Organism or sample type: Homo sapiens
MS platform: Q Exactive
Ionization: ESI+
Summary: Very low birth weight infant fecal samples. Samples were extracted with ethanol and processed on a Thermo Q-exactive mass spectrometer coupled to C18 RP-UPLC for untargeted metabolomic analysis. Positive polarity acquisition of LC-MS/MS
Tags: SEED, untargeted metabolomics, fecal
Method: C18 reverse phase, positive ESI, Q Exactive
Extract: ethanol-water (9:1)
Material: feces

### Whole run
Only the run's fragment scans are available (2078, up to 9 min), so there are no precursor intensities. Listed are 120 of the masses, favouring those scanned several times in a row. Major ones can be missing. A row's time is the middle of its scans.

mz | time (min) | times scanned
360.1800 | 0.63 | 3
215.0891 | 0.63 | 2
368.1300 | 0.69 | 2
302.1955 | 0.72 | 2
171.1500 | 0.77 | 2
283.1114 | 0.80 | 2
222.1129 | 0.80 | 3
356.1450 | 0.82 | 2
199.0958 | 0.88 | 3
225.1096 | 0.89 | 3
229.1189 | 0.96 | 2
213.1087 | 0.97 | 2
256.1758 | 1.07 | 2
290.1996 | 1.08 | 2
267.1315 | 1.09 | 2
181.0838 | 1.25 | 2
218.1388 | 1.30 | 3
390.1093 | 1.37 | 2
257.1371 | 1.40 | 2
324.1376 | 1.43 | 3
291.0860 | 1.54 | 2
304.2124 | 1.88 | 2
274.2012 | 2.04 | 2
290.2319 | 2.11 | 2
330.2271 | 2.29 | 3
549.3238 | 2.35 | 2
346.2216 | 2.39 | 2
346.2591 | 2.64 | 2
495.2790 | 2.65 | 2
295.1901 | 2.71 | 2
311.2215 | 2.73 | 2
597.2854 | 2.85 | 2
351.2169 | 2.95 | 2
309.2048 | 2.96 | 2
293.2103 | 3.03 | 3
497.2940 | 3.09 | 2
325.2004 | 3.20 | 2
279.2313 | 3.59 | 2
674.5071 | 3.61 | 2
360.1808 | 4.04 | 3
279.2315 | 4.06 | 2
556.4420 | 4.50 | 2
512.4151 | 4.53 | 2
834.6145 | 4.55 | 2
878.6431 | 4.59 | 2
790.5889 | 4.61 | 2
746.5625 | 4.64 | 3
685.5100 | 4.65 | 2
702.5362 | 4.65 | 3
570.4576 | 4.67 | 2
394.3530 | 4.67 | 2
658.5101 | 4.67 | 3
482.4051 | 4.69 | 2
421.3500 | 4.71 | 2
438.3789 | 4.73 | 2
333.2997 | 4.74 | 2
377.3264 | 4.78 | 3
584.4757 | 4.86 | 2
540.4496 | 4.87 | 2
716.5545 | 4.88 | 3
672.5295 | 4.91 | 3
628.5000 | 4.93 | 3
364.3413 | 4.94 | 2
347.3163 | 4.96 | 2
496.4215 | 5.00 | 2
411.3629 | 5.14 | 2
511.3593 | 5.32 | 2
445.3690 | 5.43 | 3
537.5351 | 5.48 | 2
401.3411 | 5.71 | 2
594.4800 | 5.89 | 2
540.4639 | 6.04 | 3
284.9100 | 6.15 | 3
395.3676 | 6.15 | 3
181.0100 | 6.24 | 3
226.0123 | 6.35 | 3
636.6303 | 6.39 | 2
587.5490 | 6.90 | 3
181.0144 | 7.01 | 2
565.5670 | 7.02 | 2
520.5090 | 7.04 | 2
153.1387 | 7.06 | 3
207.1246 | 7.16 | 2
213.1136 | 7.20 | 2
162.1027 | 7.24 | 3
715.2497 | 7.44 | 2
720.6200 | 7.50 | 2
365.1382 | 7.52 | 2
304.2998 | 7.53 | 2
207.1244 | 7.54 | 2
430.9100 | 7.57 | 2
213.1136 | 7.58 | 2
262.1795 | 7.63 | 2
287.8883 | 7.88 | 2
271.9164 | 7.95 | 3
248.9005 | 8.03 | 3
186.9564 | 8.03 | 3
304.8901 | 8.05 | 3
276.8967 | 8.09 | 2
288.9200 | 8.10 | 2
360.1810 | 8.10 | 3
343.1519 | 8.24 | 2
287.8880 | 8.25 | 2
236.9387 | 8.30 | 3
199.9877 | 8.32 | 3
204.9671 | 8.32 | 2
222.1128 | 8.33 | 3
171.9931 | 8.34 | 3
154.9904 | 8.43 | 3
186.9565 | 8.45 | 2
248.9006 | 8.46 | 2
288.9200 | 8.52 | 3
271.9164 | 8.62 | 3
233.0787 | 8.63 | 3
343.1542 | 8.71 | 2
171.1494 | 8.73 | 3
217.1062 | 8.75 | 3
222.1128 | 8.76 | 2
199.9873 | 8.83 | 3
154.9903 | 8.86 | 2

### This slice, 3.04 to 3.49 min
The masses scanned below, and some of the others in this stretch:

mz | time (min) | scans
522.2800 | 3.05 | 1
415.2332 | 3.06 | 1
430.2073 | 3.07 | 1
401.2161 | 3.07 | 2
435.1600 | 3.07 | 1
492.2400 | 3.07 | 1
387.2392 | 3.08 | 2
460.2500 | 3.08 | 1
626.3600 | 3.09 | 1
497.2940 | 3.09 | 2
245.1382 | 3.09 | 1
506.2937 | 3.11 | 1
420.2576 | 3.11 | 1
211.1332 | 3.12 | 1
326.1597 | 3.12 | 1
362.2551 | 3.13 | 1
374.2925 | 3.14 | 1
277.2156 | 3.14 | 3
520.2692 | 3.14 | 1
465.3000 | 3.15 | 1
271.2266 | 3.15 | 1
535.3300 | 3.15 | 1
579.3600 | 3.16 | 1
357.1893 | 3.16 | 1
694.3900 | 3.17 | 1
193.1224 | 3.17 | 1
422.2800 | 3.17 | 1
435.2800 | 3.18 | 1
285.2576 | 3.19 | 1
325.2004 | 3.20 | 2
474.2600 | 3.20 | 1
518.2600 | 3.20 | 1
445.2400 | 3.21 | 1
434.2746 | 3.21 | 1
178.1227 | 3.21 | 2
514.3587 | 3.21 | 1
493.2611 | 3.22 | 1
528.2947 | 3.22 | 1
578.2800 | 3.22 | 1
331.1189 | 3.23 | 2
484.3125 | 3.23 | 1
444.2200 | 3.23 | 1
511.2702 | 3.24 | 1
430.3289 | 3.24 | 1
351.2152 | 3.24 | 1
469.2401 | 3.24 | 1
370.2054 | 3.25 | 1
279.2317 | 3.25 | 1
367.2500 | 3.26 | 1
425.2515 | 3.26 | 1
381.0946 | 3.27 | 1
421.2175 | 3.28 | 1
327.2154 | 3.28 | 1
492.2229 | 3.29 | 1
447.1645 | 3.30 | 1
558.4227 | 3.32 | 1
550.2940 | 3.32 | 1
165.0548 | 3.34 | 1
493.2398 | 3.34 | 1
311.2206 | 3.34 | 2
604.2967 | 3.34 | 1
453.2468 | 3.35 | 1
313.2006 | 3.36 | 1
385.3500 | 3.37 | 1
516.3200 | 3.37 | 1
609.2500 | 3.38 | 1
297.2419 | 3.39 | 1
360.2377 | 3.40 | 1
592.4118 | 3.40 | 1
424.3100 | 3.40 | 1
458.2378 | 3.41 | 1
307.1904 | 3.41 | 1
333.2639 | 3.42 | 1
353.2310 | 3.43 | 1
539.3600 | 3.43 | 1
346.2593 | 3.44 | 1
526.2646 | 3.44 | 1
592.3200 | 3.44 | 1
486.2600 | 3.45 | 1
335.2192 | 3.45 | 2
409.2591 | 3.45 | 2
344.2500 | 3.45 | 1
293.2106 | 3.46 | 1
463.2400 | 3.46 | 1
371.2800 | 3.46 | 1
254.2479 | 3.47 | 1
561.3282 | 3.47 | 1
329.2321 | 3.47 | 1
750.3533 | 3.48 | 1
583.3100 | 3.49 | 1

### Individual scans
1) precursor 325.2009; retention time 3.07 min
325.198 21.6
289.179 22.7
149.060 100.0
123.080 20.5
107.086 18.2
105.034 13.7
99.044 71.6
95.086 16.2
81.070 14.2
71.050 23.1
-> Ion formula C18H29O5+; adduct and structure open.
Peak formulas, by exact mass: 71.050 = C4H7O+ | 81.070 = C6H9+ | 95.086 = C7H11+ | 99.044 = C5H7O2+ | 105.034 = C7H5O+ | 107.086 = C8H11+ | 123.080 = C8H11O+ | 149.060 = C9H9O2+ loss of C9H20O3 | 289.179 = C18H25O3+ loss of 2 H2O | 325.198 = C18H29O5+ precursor

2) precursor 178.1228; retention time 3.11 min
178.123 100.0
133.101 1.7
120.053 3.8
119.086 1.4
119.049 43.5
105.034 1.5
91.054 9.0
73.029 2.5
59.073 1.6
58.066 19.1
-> Ion formula C11H16NO+; adduct and structure open.
Peak formulas, by exact mass: 58.066 = C3H8N+ loss of C8H8O | 91.054 = C7H7+ loss of C4H9NO | 119.049 = C8H7O+ loss of C3H9N | 178.123 = C11H16NO+ precursor
Possible structures for C11H16NO [M]+ (probability): trimethyl(phenacyl)azanium, C[N+](C)(C)CC(=O)c1ccccc1: 37% | (2-formylphenyl)methyl-trimethylazanium, C[N+](C)(C)Cc1ccccc1C=O: 6% | (3-formylphenyl)methyl-trimethylazanium, C[N+](C)(C)Cc1cccc(C=O)c1: 5% | something else: 52%

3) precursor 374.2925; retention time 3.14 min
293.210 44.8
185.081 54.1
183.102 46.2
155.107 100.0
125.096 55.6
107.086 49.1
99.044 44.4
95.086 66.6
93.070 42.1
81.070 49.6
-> Best ion formula, uncertain: C20H40NO5+.
Peak formulas, by exact mass: 81.070 = C6H9+ | 93.070 = C7H9+ | 95.086 = C7H11+ | 99.044 = C5H7O2+ | 107.086 = C8H11+ | 125.096 = C8H13O+ | 155.107 = C9H15O2+ | 183.102 = C10H15O3+ | 185.081 = C9H13O4+ | 293.210 = C18H29O3+

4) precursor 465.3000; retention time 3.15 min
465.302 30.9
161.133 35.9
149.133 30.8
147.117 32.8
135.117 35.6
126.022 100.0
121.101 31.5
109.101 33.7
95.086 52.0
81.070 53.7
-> Likely formula C27H48O6S ([M+H-2H2O]+, ion C27H45O4S+). Class: Steroids and steroid derivatives.
Peak formulas, by exact mass: 81.070 = C6H9+ | 95.086 = C7H11+ | 109.101 = C8H13+ | 121.101 = C9H13+ | 135.117 = C10H15+ | 147.117 = C11H15+ | 149.133 = C11H17+ | 161.133 = C12H17+ | 465.302 = C27H45O4S+ precursor
Possible structures (probability): CC(CCCC(C)C1CCC2C3C(O)CC4CC(O)CCC4(C)C3CCC12C)COS(=O)(=O)O as [M+H-2H2O]+ (in silico): 10% | CC(C)=CCCC(C)C1CCC2C3CC=C4CC(OS(=O)(=O)O)CCC4(C)C3CCC12C as [M+H]+: 7% | CC(C)C(CCC(C)C1CCC2C3C(O)CC4CC(O)CCC4(C)C3CCC12C)OS(=O)(=O)O as [M+H-2H2O]+: 5% | something else: 78%

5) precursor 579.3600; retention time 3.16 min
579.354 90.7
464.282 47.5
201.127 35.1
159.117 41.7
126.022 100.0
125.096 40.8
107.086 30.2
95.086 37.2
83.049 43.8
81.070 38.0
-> Fragments with one fitting formula: 159.117 C12H15+, 107.086 C8H11+, 95.086 C7H11+, 81.070 C6H9+.

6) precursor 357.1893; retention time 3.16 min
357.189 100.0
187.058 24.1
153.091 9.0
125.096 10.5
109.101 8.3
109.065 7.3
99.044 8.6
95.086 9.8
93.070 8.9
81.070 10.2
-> Likely formula C16H30O7 ([M+Na]+, ion C16H30NaO7+).
Peak formulas, by exact mass: 81.070 = C6H9+ | 93.070 = C7H9+ | 95.086 = C7H11+ | 99.044 = C5H7O2+ | 109.065 = C7H9O+ | 109.101 = C8H13+ | 125.096 = C8H13O+ | 153.091 = C9H13O2+ | 187.058 = C6H12NaO5+ loss of C10H18O2 | 357.189 = C16H30NaO7+ precursor

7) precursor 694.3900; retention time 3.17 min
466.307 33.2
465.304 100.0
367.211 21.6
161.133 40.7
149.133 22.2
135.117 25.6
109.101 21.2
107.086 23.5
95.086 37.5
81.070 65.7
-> Fragments with one fitting formula: 161.133 C12H17+, 149.133 C11H17+, 135.117 C10H15+, 109.101 C8H13+, 107.086 C8H11+, 95.086 C7H11+, 81.070 C6H9+.

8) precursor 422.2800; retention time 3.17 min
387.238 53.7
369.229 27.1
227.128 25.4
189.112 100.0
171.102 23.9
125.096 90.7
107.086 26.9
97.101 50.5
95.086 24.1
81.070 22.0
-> Fragments with one fitting formula: 171.102 C9H15O3+, 107.086 C8H11+, 97.101 C7H13+, 95.086 C7H11+, 81.070 C6H9+.

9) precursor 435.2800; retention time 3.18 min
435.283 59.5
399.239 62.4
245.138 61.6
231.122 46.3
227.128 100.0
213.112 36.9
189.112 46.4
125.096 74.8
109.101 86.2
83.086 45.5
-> Fragments with one fitting formula: 109.101 C8H13+, 83.086 C6H11+.

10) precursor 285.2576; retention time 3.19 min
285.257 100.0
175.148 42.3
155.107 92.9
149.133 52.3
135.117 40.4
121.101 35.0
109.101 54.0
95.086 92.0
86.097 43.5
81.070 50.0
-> Fragments with one fitting formula: 149.133 C11H17+, 135.117 C10H15+, 121.101 C9H13+, 109.101 C8H13+, 95.086 C7H11+, 81.070 C6H9+.

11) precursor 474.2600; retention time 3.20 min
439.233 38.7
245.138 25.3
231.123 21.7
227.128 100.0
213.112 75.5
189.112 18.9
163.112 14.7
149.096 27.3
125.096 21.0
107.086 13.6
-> Fragments with one fitting formula: 107.086 C8H11+.

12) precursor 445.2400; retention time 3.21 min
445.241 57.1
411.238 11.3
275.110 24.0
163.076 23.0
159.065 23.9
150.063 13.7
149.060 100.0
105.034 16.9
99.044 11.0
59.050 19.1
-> Best ion formula, uncertain: C22H37O9+. This scan alone may not settle the call.
Peak formulas, by exact mass: 59.050 = C3H7O+ | 99.044 = C5H7O2+ | 105.034 = C7H5O+ | 149.060 = C9H9O2+ | 159.065 = C7H11O4+ | 163.076 = C10H11O2+ | 445.241 = C22H37O9+ precursor

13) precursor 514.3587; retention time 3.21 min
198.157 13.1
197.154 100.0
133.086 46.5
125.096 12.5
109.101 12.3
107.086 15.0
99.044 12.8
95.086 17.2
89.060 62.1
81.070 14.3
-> Likely formula C24H48O10 ([M+NH4]+, ion C24H52NO10+).
Peak formulas, by exact mass: 81.070 = C6H9+ | 89.060 = C4H9O2+ | 95.086 = C7H11+ | 99.044 = C5H7O2+ | 107.086 = C8H11+ | 109.101 = C8H13+ | 125.096 = C8H13O+ | 133.086 = C6H13O3+ | 197.154 = C12H21O2+

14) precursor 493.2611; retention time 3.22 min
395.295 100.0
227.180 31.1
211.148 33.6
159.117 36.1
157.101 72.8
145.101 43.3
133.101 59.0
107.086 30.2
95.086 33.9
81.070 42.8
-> Best ion formula, uncertain: C27H41O6S+. Another ion of the same compound would help confirm this.
Peak formulas, by exact mass: 81.070 = C6H9+ | 95.086 = C7H11+ | 107.086 = C8H11+ | 133.101 = C10H13+ | 145.101 = C11H13+ | 157.101 = C12H13+ | 159.117 = C12H15+ | 211.148 = C16H19+ | 227.180 = C17H23+ | 395.295 = C27H39O2+ loss of H2O4S

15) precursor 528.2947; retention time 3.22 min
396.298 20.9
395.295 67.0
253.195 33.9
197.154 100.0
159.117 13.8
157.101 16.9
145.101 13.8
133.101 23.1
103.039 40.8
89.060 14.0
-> Fragments with one fitting formula: 159.117 C12H15+, 157.101 C12H13+, 145.101 C11H13+, 133.101 C10H13+, 103.039 C4H7O3+, 89.060 C4H9O2+.

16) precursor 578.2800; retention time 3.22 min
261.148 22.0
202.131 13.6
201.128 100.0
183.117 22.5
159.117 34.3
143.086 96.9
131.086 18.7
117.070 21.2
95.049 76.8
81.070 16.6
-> Likely formula C26H40O13 ([M+NH4]+, ion C26H44NO13+).
Peak formulas, by exact mass: 81.070 = C6H9+ | 95.049 = C6H7O+ | 117.070 = C9H9+ | 131.086 = C10H11+ | 143.086 = C11H11+ | 159.117 = C12H15+ | 183.117 = C14H15+ | 201.128 = C14H17O+ | 261.148 = C16H21O3+

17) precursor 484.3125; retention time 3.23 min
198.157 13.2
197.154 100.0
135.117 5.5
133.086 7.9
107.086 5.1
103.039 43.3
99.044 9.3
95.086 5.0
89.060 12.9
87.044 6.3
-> Likely formula C22H42O10 ([M+NH4]+, ion C22H46NO10+). This scan alone may not settle the call.
Peak formulas, by exact mass: 87.044 = C4H7O2+ | 89.060 = C4H9O2+ | 95.086 = C7H11+ | 99.044 = C5H7O2+ | 103.039 = C4H7O3+ | 107.086 = C8H11+ | 133.086 = C6H13O3+ | 135.117 = C10H15+ | 197.154 = C12H21O2+

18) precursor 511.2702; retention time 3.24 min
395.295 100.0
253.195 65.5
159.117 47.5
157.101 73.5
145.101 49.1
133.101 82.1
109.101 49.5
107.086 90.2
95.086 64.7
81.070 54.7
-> Likely formula C27H42O7S ([M+H]+, ion C27H43O7S+). Class: Steroids and steroid derivatives.
Peak formulas, by exact mass: 81.070 = C6H9+ | 95.086 = C7H11+ | 107.086 = C8H11+ | 109.101 = C8H13+ | 133.101 = C10H13+ | 145.101 = C11H13+ | 157.101 = C12H13+ | 159.117 = C12H15+ | 253.195 = C19H25+

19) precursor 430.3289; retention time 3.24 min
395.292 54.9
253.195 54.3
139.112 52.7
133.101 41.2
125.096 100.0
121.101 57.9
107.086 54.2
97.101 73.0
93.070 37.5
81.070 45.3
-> Precursor loses H2O + NH3 to 395.292. Fragments with one fitting formula: 133.101 C10H13+, 121.101 C9H13+, 107.086 C8H11+, 97.101 C7H13+, 93.070 C7H9+, 81.070 C6H9+. Ranked ion formulas (unconfirmed): C22H44N3O5+ 0.11.

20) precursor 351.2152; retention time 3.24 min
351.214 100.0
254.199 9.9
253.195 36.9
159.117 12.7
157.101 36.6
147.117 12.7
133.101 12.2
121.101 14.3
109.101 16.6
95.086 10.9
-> Best ion formula, uncertain: C20H31O5+. This scan alone may not settle the call.
Peak formulas, by exact mass: 95.086 = C7H11+ | 109.101 = C8H13+ | 121.101 = C9H13+ | 133.101 = C10H13+ | 147.117 = C11H15+ | 157.101 = C12H13+ loss of C8H18O5 | 159.117 = C12H15+ loss of C8H16O5 | 253.195 = C19H25+ | 351.214 = C20H31O5+ precursor

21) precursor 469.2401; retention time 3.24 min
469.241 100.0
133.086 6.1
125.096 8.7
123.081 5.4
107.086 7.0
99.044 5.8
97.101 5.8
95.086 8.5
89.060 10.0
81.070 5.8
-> Best ion formula, uncertain: C22H38NaO9+.
Peak formulas, by exact mass: 81.070 = C6H9+ | 89.060 = C4H9O2+ | 95.086 = C7H11+ | 97.101 = C7H13+ | 99.044 = C5H7O2+ | 107.086 = C8H11+ | 123.081 = C8H11O+ | 125.096 = C8H13O+ | 133.086 = C6H13O3+ | 469.241 = C22H38NaO9+ precursor

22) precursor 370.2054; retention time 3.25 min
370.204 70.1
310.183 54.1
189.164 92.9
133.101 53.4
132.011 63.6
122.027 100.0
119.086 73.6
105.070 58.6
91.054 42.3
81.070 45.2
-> Likely formula C19H31NO4S ([M+H]+, ion C19H32NO4S+).
Peak formulas, by exact mass: 81.070 = C6H9+ | 91.054 = C7H7+ | 105.070 = C8H9+ | 119.086 = C9H11+ | 122.027 = C3H8NO2S+ | 132.011 = C4H6NO2S+ | 133.101 = C10H13+ | 189.164 = C14H21+ loss of C5H11NO4S | 310.183 = C17H28NO2S+ loss of C2H4O2 | 370.204 = C19H32NO4S+ precursor
Possible structures for C19H31NO4S [M+H]+ (probability): CCCCCCCC=CC=CC=CC(CC(=O)O)SCC(N)C(=O)O (in silico): 14% | something else: 86%

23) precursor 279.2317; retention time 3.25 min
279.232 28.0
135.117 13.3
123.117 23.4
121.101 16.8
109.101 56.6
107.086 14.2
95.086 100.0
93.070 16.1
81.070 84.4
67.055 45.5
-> Ion formula C18H31O2+; adduct and structure open.
Peak formulas, by exact mass: 67.055 = C5H7+ | 81.070 = C6H9+ loss of C12H22O2 | 93.070 = C7H9+ loss of C11H22O2 | 95.086 = C7H11+ loss of C11H20O2 | 107.086 = C8H11+ loss of C10H20O2 | 109.101 = C8H13+ loss of C10H18O2 | 121.101 = C9H13+ loss of C9H18O2 | 123.117 = C9H15+ loss of C9H16O2 | 135.117 = C10H15+ loss of C8H16O2 | 279.232 = C18H31O2+ precursor

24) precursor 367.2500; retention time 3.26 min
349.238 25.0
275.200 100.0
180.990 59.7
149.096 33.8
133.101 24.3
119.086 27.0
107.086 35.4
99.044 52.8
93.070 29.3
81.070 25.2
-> A weak lead: MG 18:4;O, C21H34O5, [M+H]+.
Peak formulas, by exact mass: 81.070 = C6H9+ | 93.070 = C7H9+ | 99.044 = C5H7O2+ | 107.086 = C8H11+ | 119.086 = C9H11+ | 133.101 = C10H13+ | 149.096 = C10H13O+ | 275.200 = C18H27O2+ loss of C3H8O3 | 349.238 = C21H33O4+ loss of H2O

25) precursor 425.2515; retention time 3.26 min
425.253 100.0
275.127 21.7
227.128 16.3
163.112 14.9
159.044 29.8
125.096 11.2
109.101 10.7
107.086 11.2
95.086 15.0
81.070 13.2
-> Best ion formula, uncertain: C23H37O7+. This scan alone may not settle the call.
Peak formulas, by exact mass: 81.070 = C6H9+ | 95.086 = C7H11+ | 107.086 = C8H11+ | 109.101 = C8H13+ | 125.096 = C8H13O+ | 159.044 = C10H7O2+ | 163.112 = C11H15O+ | 227.128 = C12H19O4+ loss of C11H18O3 | 425.253 = C23H37O7+ precursor

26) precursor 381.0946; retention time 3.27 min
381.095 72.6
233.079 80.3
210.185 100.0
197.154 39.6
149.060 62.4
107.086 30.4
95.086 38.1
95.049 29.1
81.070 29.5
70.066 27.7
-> Fragments with one fitting formula: 107.086 C8H11+, 95.086 C7H11+, 81.070 C6H9+, 70.066 C4H8N+. Often a marker: 70.066 (proline immonium); isomers are possible.

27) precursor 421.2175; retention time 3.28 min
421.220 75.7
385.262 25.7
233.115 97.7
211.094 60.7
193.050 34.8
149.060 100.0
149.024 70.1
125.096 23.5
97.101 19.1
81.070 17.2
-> Fragments with one fitting formula: 97.101 C7H13+, 81.070 C6H9+.

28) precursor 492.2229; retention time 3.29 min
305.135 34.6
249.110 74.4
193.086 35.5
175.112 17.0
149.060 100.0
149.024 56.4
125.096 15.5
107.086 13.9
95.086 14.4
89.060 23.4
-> Likely formula C25H30O9 ([M+NH4]+, ion C25H34NO9+). This scan alone may not settle the call.
Peak formulas, by exact mass: 89.060 = C4H9O2+ | 95.086 = C7H11+ | 107.086 = C8H11+ | 125.096 = C8H13O+ | 149.024 = C8H5O3+ | 149.060 = C9H9O2+ | 175.112 = C12H15O+ | 193.086 = C11H13O3+

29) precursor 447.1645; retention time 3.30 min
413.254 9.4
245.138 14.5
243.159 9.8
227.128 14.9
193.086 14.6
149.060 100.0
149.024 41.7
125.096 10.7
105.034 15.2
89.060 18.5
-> Best ion formula, uncertain: C23H27O9+.
Peak formulas, by exact mass: 89.060 = C4H9O2+ | 105.034 = C7H5O+ | 125.096 = C8H13O+ | 149.024 = C8H5O3+ | 149.060 = C9H9O2+ | 193.086 = C11H13O3+ | 227.128 = C12H19O4+ | 245.138 = C12H21O5+

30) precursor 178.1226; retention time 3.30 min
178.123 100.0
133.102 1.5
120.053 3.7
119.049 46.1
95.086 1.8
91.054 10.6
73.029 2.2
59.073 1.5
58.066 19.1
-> Ion formula C11H16NO+; adduct and structure open. Class: Benzene and substituted derivatives.
Peak formulas, by exact mass: 58.066 = C3H8N+ loss of C8H8O | 91.054 = C7H7+ loss of C4H9NO | 119.049 = C8H7O+ loss of C3H9N | 178.123 = C11H16NO+ precursor
Possible structures for C11H16NO [M]+ (probability): (3-formylphenyl)methyl-trimethylazanium, C[N+](C)(C)Cc1cccc(C=O)c1: 34% | (2-formylphenyl)methyl-trimethylazanium, C[N+](C)(C)Cc1ccccc1C=O: 27% | trimethyl(phenacyl)azanium, C[N+](C)(C)CC(=O)c1ccccc1: 16% | (4-formylphenyl)methyl-trimethylazanium, C[N+](C)(C)Cc1ccc(C=O)cc1: 4% | something else: 19%

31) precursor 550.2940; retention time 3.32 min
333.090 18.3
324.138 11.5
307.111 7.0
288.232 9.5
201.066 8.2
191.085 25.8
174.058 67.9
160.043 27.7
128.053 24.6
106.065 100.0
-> Fragments with one fitting formula: 106.065 C7H8N+. Ranked ion formulas (unconfirmed): C28H44N3O6S+ 0.09.

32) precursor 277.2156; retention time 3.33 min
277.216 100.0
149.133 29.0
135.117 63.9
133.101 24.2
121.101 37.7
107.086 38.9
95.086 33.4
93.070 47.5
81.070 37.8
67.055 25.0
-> Ion formula C18H29O2+; adduct and structure open. Class: Fatty Acyls.
Peak formulas, by exact mass: 67.055 = C5H7+ | 81.070 = C6H9+ loss of C12H20O2 | 93.070 = C7H9+ loss of C11H20O2 | 95.086 = C7H11+ loss of C11H18O2 | 107.086 = C8H11+ loss of C10H18O2 | 121.101 = C9H13+ loss of C9H16O2 | 133.101 = C10H13+ loss of C8H16O2 | 135.117 = C10H15+ loss of C8H14O2 | 149.133 = C11H17+ loss of C7H12O2 | 277.216 = C18H29O2+ precursor

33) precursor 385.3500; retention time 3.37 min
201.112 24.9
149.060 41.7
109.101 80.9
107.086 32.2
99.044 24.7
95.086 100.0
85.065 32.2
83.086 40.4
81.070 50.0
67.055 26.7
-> Fragments with one fitting formula: 109.101 C8H13+, 107.086 C8H11+, 95.086 C7H11+, 85.065 C5H9O+, 83.086 C6H11+, 81.070 C6H9+, 67.055 C5H7+.

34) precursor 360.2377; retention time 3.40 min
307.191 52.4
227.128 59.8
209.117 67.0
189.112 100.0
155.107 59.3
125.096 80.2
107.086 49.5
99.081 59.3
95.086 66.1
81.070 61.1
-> Likely formula C18H30O6 ([M+NH4]+, ion C18H34NO6+).
Peak formulas, by exact mass: 81.070 = C6H9+ | 95.086 = C7H11+ | 99.081 = C6H11O+ | 107.086 = C8H11+ | 125.096 = C8H13O+ | 155.107 = C9H15O2+ | 189.112 = C9H17O4+ loss of C9H17NO2 | 227.128 = C12H19O4+ loss of C6H15NO2 | 307.191 = C18H27O4+ loss of 2 H2O + NH3

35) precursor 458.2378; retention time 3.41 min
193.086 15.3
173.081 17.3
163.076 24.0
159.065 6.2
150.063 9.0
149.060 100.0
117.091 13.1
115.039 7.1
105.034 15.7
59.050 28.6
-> Likely formula C22H32O9 ([M+NH4]+, ion C22H36NO9+). Class: Benzene and substituted derivatives.
Peak formulas, by exact mass: 59.050 = C3H7O+ | 105.034 = C7H5O+ | 115.039 = C5H7O3+ | 117.091 = C6H13O2+ | 149.060 = C9H9O2+ | 159.065 = C7H11O4+ | 163.076 = C10H11O2+ | 173.081 = C8H13O4+ | 193.086 = C11H13O3+

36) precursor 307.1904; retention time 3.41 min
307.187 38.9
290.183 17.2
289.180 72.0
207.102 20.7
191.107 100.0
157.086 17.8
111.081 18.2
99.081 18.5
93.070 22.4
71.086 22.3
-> Ion formula C18H27O4+; adduct and structure open. Possibly formed in the source.
Peak formulas, by exact mass: 71.086 = C5H11+ | 93.070 = C7H9+ | 99.081 = C6H11O+ | 111.081 = C7H11O+ loss of C11H16O3 | 157.086 = C8H13O3+ loss of C10H14O | 191.107 = C12H15O2+ loss of C6H12O2 | 207.102 = C12H15O3+ loss of C6H12O | 289.180 = C18H25O3+ loss of H2O | 307.187 = C18H27O4+ precursor

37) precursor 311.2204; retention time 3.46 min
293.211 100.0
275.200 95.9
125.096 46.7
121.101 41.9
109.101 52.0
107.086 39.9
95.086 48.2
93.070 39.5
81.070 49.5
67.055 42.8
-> Ion formula C18H31O4+; adduct and structure open.
Peak formulas, by exact mass: 67.055 = C5H7+ | 81.070 = C6H9+ | 93.070 = C7H9+ | 95.086 = C7H11+ | 107.086 = C8H11+ | 109.101 = C8H13+ | 121.101 = C9H13+ loss of C9H18O4 | 125.096 = C8H13O+ loss of C10H18O3 | 275.200 = C18H27O2+ loss of 2 H2O | 293.211 = C18H29O3+ loss of H2O

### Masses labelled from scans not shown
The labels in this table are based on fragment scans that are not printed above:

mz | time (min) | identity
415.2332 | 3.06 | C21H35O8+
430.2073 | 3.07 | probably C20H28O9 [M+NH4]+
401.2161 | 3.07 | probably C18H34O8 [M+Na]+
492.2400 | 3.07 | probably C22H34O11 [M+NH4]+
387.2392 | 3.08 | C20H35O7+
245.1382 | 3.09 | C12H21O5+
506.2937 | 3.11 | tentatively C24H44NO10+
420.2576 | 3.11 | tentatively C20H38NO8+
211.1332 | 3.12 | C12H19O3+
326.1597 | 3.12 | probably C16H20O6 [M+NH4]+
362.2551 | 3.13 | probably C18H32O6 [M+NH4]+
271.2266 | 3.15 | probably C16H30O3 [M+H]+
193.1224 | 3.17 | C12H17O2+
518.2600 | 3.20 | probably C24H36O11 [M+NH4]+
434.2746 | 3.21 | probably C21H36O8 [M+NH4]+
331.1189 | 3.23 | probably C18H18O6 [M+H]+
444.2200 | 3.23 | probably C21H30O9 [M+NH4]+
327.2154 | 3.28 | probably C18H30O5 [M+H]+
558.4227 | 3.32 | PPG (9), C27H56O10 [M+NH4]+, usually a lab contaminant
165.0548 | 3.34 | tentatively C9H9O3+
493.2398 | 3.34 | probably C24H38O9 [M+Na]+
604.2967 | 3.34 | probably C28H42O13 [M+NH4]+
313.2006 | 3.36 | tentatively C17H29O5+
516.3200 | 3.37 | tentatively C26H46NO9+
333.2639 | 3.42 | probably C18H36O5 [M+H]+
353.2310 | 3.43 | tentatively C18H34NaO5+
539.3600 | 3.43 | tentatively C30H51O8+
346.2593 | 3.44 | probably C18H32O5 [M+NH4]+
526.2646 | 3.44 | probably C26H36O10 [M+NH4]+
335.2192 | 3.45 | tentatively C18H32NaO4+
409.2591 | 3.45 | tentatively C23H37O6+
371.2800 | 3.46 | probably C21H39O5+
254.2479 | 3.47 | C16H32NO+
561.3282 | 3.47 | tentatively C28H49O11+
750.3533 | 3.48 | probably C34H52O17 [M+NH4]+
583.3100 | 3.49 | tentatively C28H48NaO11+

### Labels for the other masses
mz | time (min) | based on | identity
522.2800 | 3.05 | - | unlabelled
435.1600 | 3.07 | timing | probably [M+Na]+ of the molecule that gives 430.2073 (C20H28O9)
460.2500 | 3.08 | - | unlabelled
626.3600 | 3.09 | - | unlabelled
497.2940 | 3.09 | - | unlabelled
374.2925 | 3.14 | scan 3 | tentatively C20H40NO5+
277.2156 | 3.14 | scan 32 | C18H29O2+
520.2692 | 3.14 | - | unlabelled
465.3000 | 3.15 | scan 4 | probably C27H48O6S [M+H-2H2O]+
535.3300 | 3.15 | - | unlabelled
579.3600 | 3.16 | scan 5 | unlabelled
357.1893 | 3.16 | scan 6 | probably C16H30O7 [M+Na]+
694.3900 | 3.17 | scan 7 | unlabelled
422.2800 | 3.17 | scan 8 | unlabelled
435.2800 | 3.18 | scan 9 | unlabelled
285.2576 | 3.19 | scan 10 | unlabelled
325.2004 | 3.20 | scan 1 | C18H29O5+
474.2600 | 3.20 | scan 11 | unlabelled
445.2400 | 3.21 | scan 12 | tentatively C22H37O9+
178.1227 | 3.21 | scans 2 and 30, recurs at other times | C11H16NO+ (perhaps background, or a peak's tail)
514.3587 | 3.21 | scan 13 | probably C24H48O10 [M+NH4]+
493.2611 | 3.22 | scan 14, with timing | probably [M+H-H2O]+ of the molecule that gives 511.2702 (C27H42O7S)
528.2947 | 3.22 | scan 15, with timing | probably [M+NH4]+ of the molecule that gives 511.2702 (C27H42O7S)
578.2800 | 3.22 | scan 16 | probably C26H40O13 [M+NH4]+
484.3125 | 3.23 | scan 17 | probably C22H42O10 [M+NH4]+
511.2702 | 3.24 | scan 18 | probably C27H42O7S [M+H]+
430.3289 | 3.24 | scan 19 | unlabelled
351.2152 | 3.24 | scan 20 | tentatively C20H31O5+
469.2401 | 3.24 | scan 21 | tentatively C22H38NaO9+
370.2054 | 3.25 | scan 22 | probably C19H31NO4S [M+H]+
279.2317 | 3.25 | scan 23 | C18H31O2+
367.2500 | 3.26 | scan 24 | tentatively MG 18:4;O, C21H34O5 [M+H]+
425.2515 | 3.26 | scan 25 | tentatively C23H37O7+
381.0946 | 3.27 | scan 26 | unlabelled
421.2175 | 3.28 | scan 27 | unlabelled
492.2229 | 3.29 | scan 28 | probably C25H30O9 [M+NH4]+
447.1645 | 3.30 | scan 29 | tentatively C23H27O9+
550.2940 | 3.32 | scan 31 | unlabelled
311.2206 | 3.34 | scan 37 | C18H31O4+
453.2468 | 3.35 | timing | probably [M+H-H2O]+ of the molecule that gives 493.2398 (C24H38O9)
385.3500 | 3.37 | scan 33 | unlabelled
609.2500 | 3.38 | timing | probably [M+Na]+ of the molecule that gives 604.2967 (C28H42O13)
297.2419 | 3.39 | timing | probably [M+H-2H2O]+ of the molecule that gives 333.2639 (C18H36O5)
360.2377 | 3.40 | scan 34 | probably C18H30O6 [M+NH4]+
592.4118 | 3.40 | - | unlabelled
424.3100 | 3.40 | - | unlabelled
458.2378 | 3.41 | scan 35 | probably C22H32O9 [M+NH4]+
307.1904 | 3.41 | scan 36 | C18H27O4+
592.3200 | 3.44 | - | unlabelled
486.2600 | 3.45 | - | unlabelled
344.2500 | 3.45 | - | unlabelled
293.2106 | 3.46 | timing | probably [M+H-2H2O]+ of the molecule that gives 346.2593 (C18H32O5)
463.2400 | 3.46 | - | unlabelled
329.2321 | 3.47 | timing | probably [M+H]+ of the molecule that gives 346.2593 (C18H32O5)

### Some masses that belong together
- At 3.07 min, 2 masses probably come from one molecule, C20H28O9: 430.2073 [M+NH4]+ and 435.1600 [M+Na]+.
- At 3.24 min, 3 masses probably come from one molecule, C27H42O7S: 511.2702 [M+H]+, 528.2947 [M+NH4]+ and 493.2611 [M+H-H2O]+.
- At 3.34 min, 2 masses probably come from one molecule, C24H38O9: 493.2398 [M+Na]+ and 453.2468 [M+H-H2O]+.
- At 3.34 min, 2 masses probably come from one molecule, C28H42O13: 604.2967 [M+NH4]+ and 609.2500 [M+Na]+.
- At 3.42 min, 2 masses probably come from one molecule, C18H36O5: 333.2639 [M+H]+ and 297.2419 [M+H-2H2O]+.
- At 3.44 min, 3 masses probably come from one molecule, C18H32O5: 346.2593 [M+NH4]+, 329.2321 [M+H]+ and 293.2106 [M+H-2H2O]+.